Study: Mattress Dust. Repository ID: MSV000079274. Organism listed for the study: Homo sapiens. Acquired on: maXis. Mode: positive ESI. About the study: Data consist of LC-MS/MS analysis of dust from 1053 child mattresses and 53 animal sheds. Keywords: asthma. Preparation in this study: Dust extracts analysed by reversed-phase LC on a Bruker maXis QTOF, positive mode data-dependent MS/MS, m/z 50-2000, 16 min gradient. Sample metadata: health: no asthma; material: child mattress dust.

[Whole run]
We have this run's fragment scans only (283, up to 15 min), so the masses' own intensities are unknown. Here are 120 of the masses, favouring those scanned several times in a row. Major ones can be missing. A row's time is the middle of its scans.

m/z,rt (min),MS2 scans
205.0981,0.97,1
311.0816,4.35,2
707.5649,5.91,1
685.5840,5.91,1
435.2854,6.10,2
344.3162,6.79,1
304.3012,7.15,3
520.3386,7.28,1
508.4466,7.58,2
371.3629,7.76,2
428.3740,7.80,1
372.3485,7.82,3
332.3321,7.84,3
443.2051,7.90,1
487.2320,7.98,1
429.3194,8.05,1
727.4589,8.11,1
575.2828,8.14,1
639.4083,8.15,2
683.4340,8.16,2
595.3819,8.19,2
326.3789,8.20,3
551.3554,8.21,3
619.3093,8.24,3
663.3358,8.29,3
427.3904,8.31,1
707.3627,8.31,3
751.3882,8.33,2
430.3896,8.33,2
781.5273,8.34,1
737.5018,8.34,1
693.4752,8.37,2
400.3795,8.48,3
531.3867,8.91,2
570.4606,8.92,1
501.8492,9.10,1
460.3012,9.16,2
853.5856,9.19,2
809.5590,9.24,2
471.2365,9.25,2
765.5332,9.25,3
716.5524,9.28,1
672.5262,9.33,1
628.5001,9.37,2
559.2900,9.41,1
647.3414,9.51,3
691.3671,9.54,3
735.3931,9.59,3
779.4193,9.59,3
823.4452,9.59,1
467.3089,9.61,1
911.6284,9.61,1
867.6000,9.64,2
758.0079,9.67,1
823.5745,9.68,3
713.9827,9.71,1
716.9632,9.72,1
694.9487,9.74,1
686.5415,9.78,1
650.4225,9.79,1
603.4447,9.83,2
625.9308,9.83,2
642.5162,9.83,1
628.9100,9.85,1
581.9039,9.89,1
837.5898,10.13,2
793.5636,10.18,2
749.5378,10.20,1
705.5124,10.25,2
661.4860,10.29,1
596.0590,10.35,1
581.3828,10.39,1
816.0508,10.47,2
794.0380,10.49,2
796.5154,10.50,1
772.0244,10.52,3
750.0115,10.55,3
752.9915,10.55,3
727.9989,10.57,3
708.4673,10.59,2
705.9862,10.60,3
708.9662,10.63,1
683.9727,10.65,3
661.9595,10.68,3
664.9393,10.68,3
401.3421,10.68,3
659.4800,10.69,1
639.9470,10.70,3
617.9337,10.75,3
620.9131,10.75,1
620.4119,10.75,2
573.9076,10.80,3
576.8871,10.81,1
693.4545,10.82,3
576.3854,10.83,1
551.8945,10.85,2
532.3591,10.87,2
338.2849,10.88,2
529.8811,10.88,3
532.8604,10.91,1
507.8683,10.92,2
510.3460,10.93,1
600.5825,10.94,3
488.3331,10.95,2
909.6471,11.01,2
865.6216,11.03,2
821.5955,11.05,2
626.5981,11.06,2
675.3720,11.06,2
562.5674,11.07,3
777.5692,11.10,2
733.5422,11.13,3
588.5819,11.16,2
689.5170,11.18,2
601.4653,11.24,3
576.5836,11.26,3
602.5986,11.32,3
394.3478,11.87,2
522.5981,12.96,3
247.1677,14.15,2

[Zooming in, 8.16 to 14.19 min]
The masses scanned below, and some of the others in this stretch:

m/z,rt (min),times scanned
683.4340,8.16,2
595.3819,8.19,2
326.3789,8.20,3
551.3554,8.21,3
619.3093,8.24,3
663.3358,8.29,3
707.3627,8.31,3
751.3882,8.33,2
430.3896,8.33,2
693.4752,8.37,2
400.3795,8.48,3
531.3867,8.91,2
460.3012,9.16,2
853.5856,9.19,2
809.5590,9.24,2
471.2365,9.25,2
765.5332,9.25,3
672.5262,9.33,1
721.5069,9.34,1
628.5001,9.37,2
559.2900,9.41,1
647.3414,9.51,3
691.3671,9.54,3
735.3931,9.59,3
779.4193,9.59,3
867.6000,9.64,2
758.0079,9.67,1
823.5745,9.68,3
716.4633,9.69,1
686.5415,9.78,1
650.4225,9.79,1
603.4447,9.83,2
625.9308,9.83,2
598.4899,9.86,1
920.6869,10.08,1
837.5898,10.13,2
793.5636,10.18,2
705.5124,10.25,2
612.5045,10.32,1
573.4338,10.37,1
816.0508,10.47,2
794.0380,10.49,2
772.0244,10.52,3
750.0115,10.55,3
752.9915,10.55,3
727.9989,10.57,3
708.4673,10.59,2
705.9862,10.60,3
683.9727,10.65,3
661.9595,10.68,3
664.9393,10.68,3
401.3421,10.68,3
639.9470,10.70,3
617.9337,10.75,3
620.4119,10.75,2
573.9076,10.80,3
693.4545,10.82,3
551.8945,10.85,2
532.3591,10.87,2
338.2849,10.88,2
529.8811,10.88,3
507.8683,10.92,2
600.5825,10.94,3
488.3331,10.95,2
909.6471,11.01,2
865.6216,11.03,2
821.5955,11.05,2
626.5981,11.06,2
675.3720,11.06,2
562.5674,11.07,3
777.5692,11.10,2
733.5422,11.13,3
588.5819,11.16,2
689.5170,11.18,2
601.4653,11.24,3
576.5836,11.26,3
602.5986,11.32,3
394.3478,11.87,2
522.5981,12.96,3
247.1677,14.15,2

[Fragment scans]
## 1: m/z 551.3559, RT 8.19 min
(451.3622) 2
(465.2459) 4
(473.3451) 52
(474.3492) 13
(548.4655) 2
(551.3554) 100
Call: Best ion formula, uncertain: C29H52NaO8+.

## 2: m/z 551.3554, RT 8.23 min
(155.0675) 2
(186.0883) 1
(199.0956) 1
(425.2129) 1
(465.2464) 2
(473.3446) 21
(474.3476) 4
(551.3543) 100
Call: Best ion formula, uncertain: C29H52NaO8+.

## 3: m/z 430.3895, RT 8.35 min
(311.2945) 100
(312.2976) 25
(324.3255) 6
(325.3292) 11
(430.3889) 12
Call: [M]+ of C25H52NO4; a weak lead is bis(2-hydroxyethyl)-methyl-(2-octadecanoyloxyethyl)azanium, CCCCCCCCCCCCCCCCCC(=O)OCC[N+](C)(CCO)CCO or something close to it.
Assigned peaks: 311.2945 C20H39O2+ (loss of C5H13NO2) | 324.3255 C21H42NO+ (loss of C4H10O3) | 430.3889 precursor

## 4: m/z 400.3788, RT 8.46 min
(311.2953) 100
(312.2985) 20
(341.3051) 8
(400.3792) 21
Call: [M]+ of C24H50NO3; a weak lead is 2-hydroxyethyl-dimethyl-(2-octadecanoyloxyethyl)azanium, CCCCCCCCCCCCCCCCCC(=O)OCC[N+](C)(C)CCO or something close to it.
Assigned peaks: 311.2953 C20H39O2+ (loss of C4H11NO) | 341.3051 C21H41O3+ (loss of C3H9N) | 400.3792 precursor

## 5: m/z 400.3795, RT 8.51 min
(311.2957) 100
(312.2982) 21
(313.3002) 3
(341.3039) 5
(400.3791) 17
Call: [M]+ of C24H50NO3; a weak lead is 2-hydroxyethyl-dimethyl-(2-octadecanoyloxyethyl)azanium, CCCCCCCCCCCCCCCCCC(=O)OCC[N+](C)(C)CCO or something close to it.
Assigned peaks: 311.2957 C20H39O2+ (loss of C4H11NO) | 341.3039 C21H41O3+ (loss of C3H9N) | 400.3791 precursor

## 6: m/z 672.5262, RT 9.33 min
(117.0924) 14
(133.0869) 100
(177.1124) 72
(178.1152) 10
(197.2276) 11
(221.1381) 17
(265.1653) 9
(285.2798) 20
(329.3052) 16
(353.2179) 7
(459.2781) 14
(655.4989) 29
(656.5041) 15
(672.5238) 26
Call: [M+NH4]+ of C34H70O11; a weak lead is CCCCCCCCCCCCCCOCCOCCOCCOCCOCCOCCOCCOCCOCCOCCO or something close to it. Class: Organooxygen compounds.
Assigned peaks: 117.0924 C6H13O2+ | 197.2276 C14H29+ | 221.1381 C10H21O5+ | 265.1653 C12H25O6+ | 285.2798 C18H37O2+ | 329.3052 C20H41O3+ | 353.2179 C16H33O8+ | 459.2781 C20H43O11+ | 655.4989 C34H71O11+ (loss of NH3) | 672.5238 precursor

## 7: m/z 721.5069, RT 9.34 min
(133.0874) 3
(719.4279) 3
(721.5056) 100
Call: Best ion formula, uncertain: C36H74NaO12+. Another ion of the same compound would help confirm this.

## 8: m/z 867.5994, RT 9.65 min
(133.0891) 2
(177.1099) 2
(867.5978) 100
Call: Best ion formula, uncertain: C43H88NaO15+. A better scan would help confirm this.

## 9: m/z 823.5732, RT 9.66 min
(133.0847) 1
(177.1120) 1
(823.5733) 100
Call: Best ion formula, uncertain: C41H84NaO14+.
Candidates for C41H84O14 [M+Na]+, with the chance of each: 42% CCCCCCCCCCCCCCCOCCOCCOCCOCCOCCOCCOCCOCCOCCOCCOCCOCCOCCO | 58% none of these

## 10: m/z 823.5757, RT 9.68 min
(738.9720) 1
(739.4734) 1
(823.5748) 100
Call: Best ion formula, uncertain: C41H84NaO14+. Another ion of the same compound would help confirm this.

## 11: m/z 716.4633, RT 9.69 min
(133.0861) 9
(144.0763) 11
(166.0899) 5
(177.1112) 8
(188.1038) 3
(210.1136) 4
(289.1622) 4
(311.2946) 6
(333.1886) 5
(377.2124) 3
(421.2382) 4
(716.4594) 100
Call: Best ion formula, uncertain: C34H70NO12S+. A better scan would help confirm this.
Assigned peaks: 166.0899 C6H16NO2S+ | 311.2946 C20H39O2+ | 421.2382 C20H37O9+ | 716.4594 precursor

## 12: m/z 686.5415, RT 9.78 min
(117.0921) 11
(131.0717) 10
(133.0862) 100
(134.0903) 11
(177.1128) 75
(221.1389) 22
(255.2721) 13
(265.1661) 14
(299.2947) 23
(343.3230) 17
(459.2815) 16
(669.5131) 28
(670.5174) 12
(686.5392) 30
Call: Ion C35H76NO11+, likely [M+NH4]+ of C35H72O11; structure open. A better scan would help confirm this.
Candidates for C35H72O11 [M+NH4]+, with the chance of each: 33% CCCCCCCCCCCCCCCOCCOCCOCCOCCOCCOCCOCCOCCOCCOCCO | 67% none of these
Assigned peaks: 117.0921 C6H13O2+ | 131.0717 C6H11O3+ | 221.1389 C10H21O5+ | 265.1661 C12H25O6+ | 299.2947 C19H39O2+ | 459.2815 C20H43O11+ | 669.5131 C35H73O11+ (loss of NH3) | 686.5392 precursor

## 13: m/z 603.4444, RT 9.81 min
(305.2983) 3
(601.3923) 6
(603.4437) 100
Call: Best ion formula, uncertain: C31H64NaO9+. A better scan would help confirm this.

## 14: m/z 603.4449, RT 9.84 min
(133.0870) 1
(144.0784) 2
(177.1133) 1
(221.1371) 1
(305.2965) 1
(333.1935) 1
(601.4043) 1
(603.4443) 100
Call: Ion C31H64NaO9+, likely [M+Na]+ of C31H64O9; structure open. A better scan would help confirm this.
Candidates for C31H64O9 [M+Na]+, with the chance of each: 12% CCCCCCCCCCCCCOCCOCCOCCOCCOCCOCCOCCOCCOCC | 4% CCCCCCCCCCCCCCCOCCOCCOCCOCCOCCOCCOCCOCCO | 3% CCCCCCCCCCCCOCC(C)OCC(C)OCC(C)OCCOCCOCCOCCOCCO | 81% none of these

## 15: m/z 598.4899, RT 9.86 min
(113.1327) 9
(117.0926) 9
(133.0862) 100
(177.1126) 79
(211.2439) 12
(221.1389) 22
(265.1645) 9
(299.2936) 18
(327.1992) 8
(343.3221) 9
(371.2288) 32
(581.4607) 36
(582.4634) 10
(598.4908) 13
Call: Appears at about the same time as scan 14, and together they fit one molecule, C31H64O9, as [M+Na]+ there and [M+NH4]+ here. [M+NH4]+ of C31H64O9; a weak lead is CCCCCCCCCCCCCCCOCCOCCOCCOCCOCCOCCOCCOCCO or something close to it. Class: Organooxygen compounds.
Candidates for C31H64O9 [M+NH4]+, with the chance of each: 41% CCCCCCCCCCCCCCCOCCOCCOCCOCCOCCOCCOCCOCCO | 59% none of these
Assigned peaks: 113.1327 C8H17+ | 117.0926 C6H13O2+ | 211.2439 C15H31+ | 265.1645 C12H25O6+ | 299.2936 C19H39O2+ | 327.1992 C14H31O8+ | 371.2288 C16H35O9+ | 581.4607 C31H65O9+ (loss of NH3) | 598.4908 precursor

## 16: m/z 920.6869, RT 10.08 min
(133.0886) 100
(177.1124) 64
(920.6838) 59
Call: Best ion formula, uncertain: C46H98NO16+. A better scan would help confirm this.

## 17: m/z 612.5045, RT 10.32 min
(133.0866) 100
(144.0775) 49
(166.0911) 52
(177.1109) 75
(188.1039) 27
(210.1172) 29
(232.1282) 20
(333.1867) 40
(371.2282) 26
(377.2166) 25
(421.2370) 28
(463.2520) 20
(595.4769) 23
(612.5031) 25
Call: [M+NH4]+ of C32H66O9; a weak lead is CCCCCCCCCCCCCCCCOCCOCCOCCOCCOCCOCCOCCOCCO or something close to it.
Assigned peaks: 371.2282 C16H35O9+ | 595.4769 C32H67O9+ (loss of NH3) | 612.5031 precursor

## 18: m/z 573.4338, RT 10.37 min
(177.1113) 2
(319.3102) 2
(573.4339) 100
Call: [M+Na]+ of C30H62O8; a weak lead is CCCCCCCCCCCCCCCCOCCOCCOCCOCCOCCOCCOCCO or something close to it. A better scan would help confirm this.

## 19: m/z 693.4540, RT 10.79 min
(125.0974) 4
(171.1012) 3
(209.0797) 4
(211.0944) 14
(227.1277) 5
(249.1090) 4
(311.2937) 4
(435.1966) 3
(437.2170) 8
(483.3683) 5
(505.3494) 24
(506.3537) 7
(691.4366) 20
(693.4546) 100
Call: Best ion formula, uncertain: C37H66NaO10+.
Assigned peaks: 125.0974 C8H13O+ | 171.1012 C9H15O3+ | 311.2937 C20H39O2+ | 435.1966 C21H32NaO8+ | 437.2170 C21H34NaO8+ | 693.4546 precursor

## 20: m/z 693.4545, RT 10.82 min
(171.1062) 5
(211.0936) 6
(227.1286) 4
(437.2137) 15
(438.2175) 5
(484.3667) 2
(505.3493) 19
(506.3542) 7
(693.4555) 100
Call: Best ion formula, uncertain: C37H66NaO10+.
Assigned peaks: 211.0936 C9H16NaO4+ | 227.1286 C12H19O4+ | 437.2137 C21H34NaO8+ | 693.4555 precursor

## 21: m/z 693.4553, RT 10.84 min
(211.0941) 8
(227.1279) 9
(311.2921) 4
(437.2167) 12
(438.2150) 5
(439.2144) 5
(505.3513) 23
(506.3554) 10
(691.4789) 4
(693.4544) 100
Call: Best ion formula, uncertain: C37H66NaO10+.
Assigned peaks: 311.2921 C20H39O2+ | 437.2167 C21H34NaO8+ | 693.4544 precursor

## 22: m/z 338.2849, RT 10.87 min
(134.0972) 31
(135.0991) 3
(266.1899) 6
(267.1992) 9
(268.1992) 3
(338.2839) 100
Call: Likely CC(C)(C)CC(C)(C)c1ccc(Nc2ccc(C(C)(C)C)cc2)cc1 (C24H35N, [M+H]+). Class: Benzene and substituted derivatives.
Candidates for C24H35N [M+H]+, with the chance of each: 75% CC(C)(C)CC(C)(C)c1ccc(Nc2ccc(C(C)(C)C)cc2)cc1 | 25% none of these
Assigned peaks: 134.0972 C9H12N+ | 266.1899 C19H24N+ from *C(C)(C)c1ccc(Nc2ccc(C(C)(C)C)cc2)cc1 | 338.2839 precursor

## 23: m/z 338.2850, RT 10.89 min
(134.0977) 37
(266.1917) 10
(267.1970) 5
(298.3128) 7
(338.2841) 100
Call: Likely CC(C)(C)CC(C)(C)c1ccc(Nc2ccc(C(C)(C)C)cc2)cc1 (C24H35N, [M+H]+). Class: Benzene and substituted derivatives. A better scan would help confirm this.
Candidates for C24H35N [M+H]+, with the chance of each: 70% CC(C)(C)CC(C)(C)c1ccc(Nc2ccc(C(C)(C)C)cc2)cc1 | 30% none of these
Assigned peaks: 134.0977 C9H12N+ | 266.1917 C19H24N+ from *C(C)(C)c1ccc(Nc2ccc(C(C)(C)C)cc2)cc1 | 338.2841 precursor

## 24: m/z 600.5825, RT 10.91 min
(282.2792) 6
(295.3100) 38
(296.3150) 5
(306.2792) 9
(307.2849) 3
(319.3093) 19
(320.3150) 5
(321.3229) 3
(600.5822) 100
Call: Ranked ion formulas (unconfirmed): C39H74N3O+, score 0.11. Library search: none.

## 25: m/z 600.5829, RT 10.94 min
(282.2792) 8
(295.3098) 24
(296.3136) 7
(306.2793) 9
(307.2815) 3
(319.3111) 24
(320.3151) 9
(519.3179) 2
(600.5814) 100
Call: Ranked ion formulas (unconfirmed): C39H74N3O+, score 0.11. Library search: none.

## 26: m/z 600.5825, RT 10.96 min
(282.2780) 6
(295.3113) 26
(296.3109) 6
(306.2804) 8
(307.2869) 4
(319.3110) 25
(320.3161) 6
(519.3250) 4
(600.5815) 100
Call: Ranked ion formulas (unconfirmed): C39H74N3O+, score 0.10. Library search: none.

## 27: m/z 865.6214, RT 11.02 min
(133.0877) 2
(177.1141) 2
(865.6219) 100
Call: Best ion formula, uncertain: C44H90NaO14+. Another ion of the same compound would help confirm this.

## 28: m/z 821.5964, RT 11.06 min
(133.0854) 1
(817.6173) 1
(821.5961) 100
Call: Ion C42H86NaO13+, likely [M+Na]+ of C42H86O13; structure open. A better scan would help confirm this.
Candidates for C42H86O13 [M+Na]+, with the chance of each: 34% CCCCCCCCCCCCCCCCCCOCCOCCOCCOCCOCCOCCOCCOCCOCCOCCOCCOCCO | 7% CCCCCCCCCCCCOCC(C)OCC(C)OCC(C)OCC(C)OCC(C)OCC(C)OCCOCCOCCOCCOCCOCCO | 59% none of these

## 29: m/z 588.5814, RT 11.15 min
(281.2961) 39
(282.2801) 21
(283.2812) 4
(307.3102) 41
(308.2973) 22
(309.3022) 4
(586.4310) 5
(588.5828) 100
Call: Ranked ion formulas (unconfirmed): C38H74N3O+, score 0.15. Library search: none.

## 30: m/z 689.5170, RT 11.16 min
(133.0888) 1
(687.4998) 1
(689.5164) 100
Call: Best ion formula, uncertain: C38H74O8P+. A better scan would help confirm this.

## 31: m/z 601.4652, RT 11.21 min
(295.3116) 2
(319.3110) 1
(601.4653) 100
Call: The ion is C32H66NaO8+. Another ion of the same compound would help confirm this.

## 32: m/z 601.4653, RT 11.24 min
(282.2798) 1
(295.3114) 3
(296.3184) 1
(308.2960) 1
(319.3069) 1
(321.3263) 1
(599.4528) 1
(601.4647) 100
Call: The ion is C32H66NaO8+. Another ion of the same compound would help confirm this.

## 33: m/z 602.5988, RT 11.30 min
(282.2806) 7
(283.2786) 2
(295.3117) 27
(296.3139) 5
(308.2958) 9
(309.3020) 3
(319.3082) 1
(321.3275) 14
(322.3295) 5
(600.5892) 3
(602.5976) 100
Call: Best ion formula, uncertain: C39H76N3O+.
Candidates for C39H75N3O [M+H]+, with the chance of each: 19% CCCCCCCCC=CCCCCCCCC(=O)NC(C)N1CCN=C1CCCCCCCCCCCCCCCC (in silico) | 81% none of these
Assigned peaks: 282.2806 C18H36NO+ | 295.3117 C19H39N2+ | 308.2958 C20H38NO+ | 319.3082 C21H39N2+ | 321.3275 C21H41N2+ | 602.5976 precursor

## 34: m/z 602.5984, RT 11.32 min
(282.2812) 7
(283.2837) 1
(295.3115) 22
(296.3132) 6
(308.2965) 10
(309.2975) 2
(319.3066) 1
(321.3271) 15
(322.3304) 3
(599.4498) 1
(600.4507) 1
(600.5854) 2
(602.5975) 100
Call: Best ion formula, uncertain: C39H76N3O+.
Candidates for C39H75N3O [M+H]+, with the chance of each: 19% CCCCCCCCC=CCCCCCCCC(=O)NC(C)N1CCN=C1CCCCCCCCCCCCCCCC (in silico) | 81% none of these
Assigned peaks: 282.2812 C18H36NO+ | 295.3115 C19H39N2+ | 308.2965 C20H38NO+ | 321.3271 C21H41N2+ | 602.5975 precursor

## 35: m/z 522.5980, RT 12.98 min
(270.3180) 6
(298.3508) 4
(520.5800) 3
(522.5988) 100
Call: The ion is C36H76N+.

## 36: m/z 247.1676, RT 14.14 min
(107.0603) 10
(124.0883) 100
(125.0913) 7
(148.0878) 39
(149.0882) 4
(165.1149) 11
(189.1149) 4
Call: Best ion formula, uncertain: C12H19N6+.
Assigned peaks: 107.0603 C6H7N2+ (loss of C6H12N4) | 124.0883 C6H10N3+ (loss of C6H9N3) | 148.0878 C8H10N3+ (loss of C4H9N3) | 165.1149 C8H13N4+ (loss of C4H6N2) | 189.1149 C10H13N4+ (loss of C2H6N2)

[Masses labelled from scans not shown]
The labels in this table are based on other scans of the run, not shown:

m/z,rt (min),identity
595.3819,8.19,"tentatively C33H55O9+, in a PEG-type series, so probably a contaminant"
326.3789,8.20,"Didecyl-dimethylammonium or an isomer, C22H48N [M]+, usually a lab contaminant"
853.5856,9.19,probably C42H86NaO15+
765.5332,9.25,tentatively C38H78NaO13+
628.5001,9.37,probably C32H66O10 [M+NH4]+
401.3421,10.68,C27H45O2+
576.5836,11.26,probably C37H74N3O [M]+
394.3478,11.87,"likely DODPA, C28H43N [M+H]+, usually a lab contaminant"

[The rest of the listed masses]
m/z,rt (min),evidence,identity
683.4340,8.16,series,"probably an ethoxylated polymer, one of a series 44.026 Da apart in neutral mass"
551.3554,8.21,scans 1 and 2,"tentatively C29H52NaO8+, in a PEG-type series, so probably a contaminant"
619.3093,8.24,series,"probably an ethoxylated polymer, one of a series 44.026 Da apart in neutral mass"
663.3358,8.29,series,"probably an ethoxylated polymer, one of a series 44.026 Da apart in neutral mass"
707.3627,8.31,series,"probably an ethoxylated polymer, one of a series 44.026 Da apart in neutral mass"
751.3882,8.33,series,"probably an ethoxylated polymer, one of a series 44.026 Da apart in neutral mass"
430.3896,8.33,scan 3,"tentatively bis(2-hydroxyethyl)-methyl-(2-octadecanoyloxyethyl)azanium or an isomer, C25H52NO4 [M]+, usually a lab contaminant"
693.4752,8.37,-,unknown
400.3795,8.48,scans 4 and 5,"tentatively 2-hydroxyethyl-dimethyl-(2-octadecanoyloxyethyl)azanium or an isomer, C24H50NO3 [M]+, usually a lab contaminant"
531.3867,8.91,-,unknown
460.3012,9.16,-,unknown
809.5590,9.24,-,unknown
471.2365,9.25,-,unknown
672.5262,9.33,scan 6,"tentatively CCCCCCCCCCCCCCOCCOCCOCCOCCOCCOCCOCCOCCOCCOCCO or an isomer, C34H70O11 [M+NH4]+, usually a lab contaminant"
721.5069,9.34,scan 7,tentatively C36H74NaO12+
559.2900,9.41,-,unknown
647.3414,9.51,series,"probably an ethoxylated polymer, one of a series 44.026 Da apart in neutral mass"
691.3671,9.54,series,"probably an ethoxylated polymer, one of a series 44.026 Da apart in neutral mass"
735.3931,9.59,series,"probably an ethoxylated polymer, one of a series 44.026 Da apart in neutral mass"
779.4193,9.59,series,"probably an ethoxylated polymer, one of a series 44.026 Da apart in neutral mass"
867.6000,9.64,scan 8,tentatively C43H88NaO15+
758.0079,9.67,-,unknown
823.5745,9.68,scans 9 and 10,tentatively C41H84NaO14+
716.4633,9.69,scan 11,tentatively C34H70NO12S+
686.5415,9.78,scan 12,probably C35H72O11 [M+NH4]+
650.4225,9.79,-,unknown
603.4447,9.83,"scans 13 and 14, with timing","probably [M+Na]+ of the molecule that gives 598.4899 (tentatively CCCCCCCCCCCCCCCOCCOCCOCCOCCOCCOCCOCCOCCO or an isomer), usually a lab contaminant"
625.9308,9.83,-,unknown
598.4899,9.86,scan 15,"tentatively CCCCCCCCCCCCCCCOCCOCCOCCOCCOCCOCCOCCOCCO or an isomer, C31H64O9 [M+NH4]+, usually a lab contaminant"
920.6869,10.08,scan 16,tentatively C46H98NO16+
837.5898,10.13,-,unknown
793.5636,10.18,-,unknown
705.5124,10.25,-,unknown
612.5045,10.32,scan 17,"tentatively CCCCCCCCCCCCCCCCOCCOCCOCCOCCOCCOCCOCCOCCO or an isomer, C32H66O9 [M+NH4]+, usually a lab contaminant"
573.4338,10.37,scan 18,"tentatively CCCCCCCCCCCCCCCCOCCOCCOCCOCCOCCOCCOCCO or an isomer, C30H62O8 [M+Na]+, usually a lab contaminant"
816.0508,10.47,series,"probably an ethoxylated polymer, one of a series 44.026 Da apart in neutral mass"
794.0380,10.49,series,"probably an ethoxylated polymer, one of a series 44.026 Da apart in neutral mass"
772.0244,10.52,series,"probably an ethoxylated polymer, one of a series 44.026 Da apart in neutral mass"
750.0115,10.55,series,"probably an ethoxylated polymer, one of a series 44.026 Da apart in neutral mass"
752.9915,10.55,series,"probably an ethoxylated polymer, one of a series 44.026 Da apart in neutral mass"
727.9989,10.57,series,"probably an ethoxylated polymer, one of a series 44.026 Da apart in neutral mass"
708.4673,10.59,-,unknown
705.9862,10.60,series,"probably an ethoxylated polymer, one of a series 44.026 Da apart in neutral mass"
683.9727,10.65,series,"probably an ethoxylated polymer, one of a series 44.026 Da apart in neutral mass"
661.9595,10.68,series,"probably an ethoxylated polymer, one of a series 44.026 Da apart in neutral mass"
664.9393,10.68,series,"probably an ethoxylated polymer, one of a series 44.026 Da apart in neutral mass"
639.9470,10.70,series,"probably an ethoxylated polymer, one of a series 44.026 Da apart in neutral mass"
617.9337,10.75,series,"probably an ethoxylated polymer, one of a series 44.026 Da apart in neutral mass"
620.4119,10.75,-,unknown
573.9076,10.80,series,"probably an ethoxylated polymer, one of a series 44.026 Da apart in neutral mass"
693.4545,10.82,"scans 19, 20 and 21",tentatively C37H66NaO10+
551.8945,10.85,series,"probably an ethoxylated polymer, one of a series 44.026 Da apart in neutral mass"
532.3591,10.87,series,"probably an ethoxylated polymer, one of a series 44.026 Da apart in neutral mass"
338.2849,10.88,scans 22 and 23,"likely CC(C)(C)CC(C)(C)c1ccc(Nc2ccc(C(C)(C)C)cc2)cc1, C24H35N [M+H]+, usually a lab contaminant"
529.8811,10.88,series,"probably an ethoxylated polymer, one of a series 44.026 Da apart in neutral mass"
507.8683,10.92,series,"probably an ethoxylated polymer, one of a series 44.026 Da apart in neutral mass"
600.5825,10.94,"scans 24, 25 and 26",unknown
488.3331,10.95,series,"probably an ethoxylated polymer, one of a series 44.026 Da apart in neutral mass"
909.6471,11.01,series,"probably an ethoxylated polymer, one of a series 44.026 Da apart in neutral mass"
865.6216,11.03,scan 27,"tentatively C44H90NaO14+, in a PEG-type series, so probably a contaminant"
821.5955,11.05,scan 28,"probably C42H86O13 [M+Na]+, in a PEG-type series, so probably a contaminant"
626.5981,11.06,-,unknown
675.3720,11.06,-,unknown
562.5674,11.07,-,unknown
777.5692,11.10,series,"probably an ethoxylated polymer, one of a series 44.026 Da apart in neutral mass"
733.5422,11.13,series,"probably an ethoxylated polymer, one of a series 44.026 Da apart in neutral mass"
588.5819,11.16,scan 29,unknown
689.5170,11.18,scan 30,"tentatively C38H74O8P+, in a PEG-type series, so probably a contaminant"
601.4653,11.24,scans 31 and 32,"probably C32H66NaO8+, in a PEG-type series, so probably a contaminant"
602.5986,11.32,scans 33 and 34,tentatively C39H76N3O+
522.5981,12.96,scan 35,probably C36H76N+
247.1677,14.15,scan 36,tentatively C12H19N6+

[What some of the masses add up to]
- At 9.86 min, 2 masses probably come from one molecule, tentatively CCCCCCCCCCCCCCCOCCOCCOCCOCCOCCOCCOCCOCCO or an isomer (C31H64O9), usually a lab contaminant: 598.4899 [M+NH4]+ and 603.4447 [M+Na]+.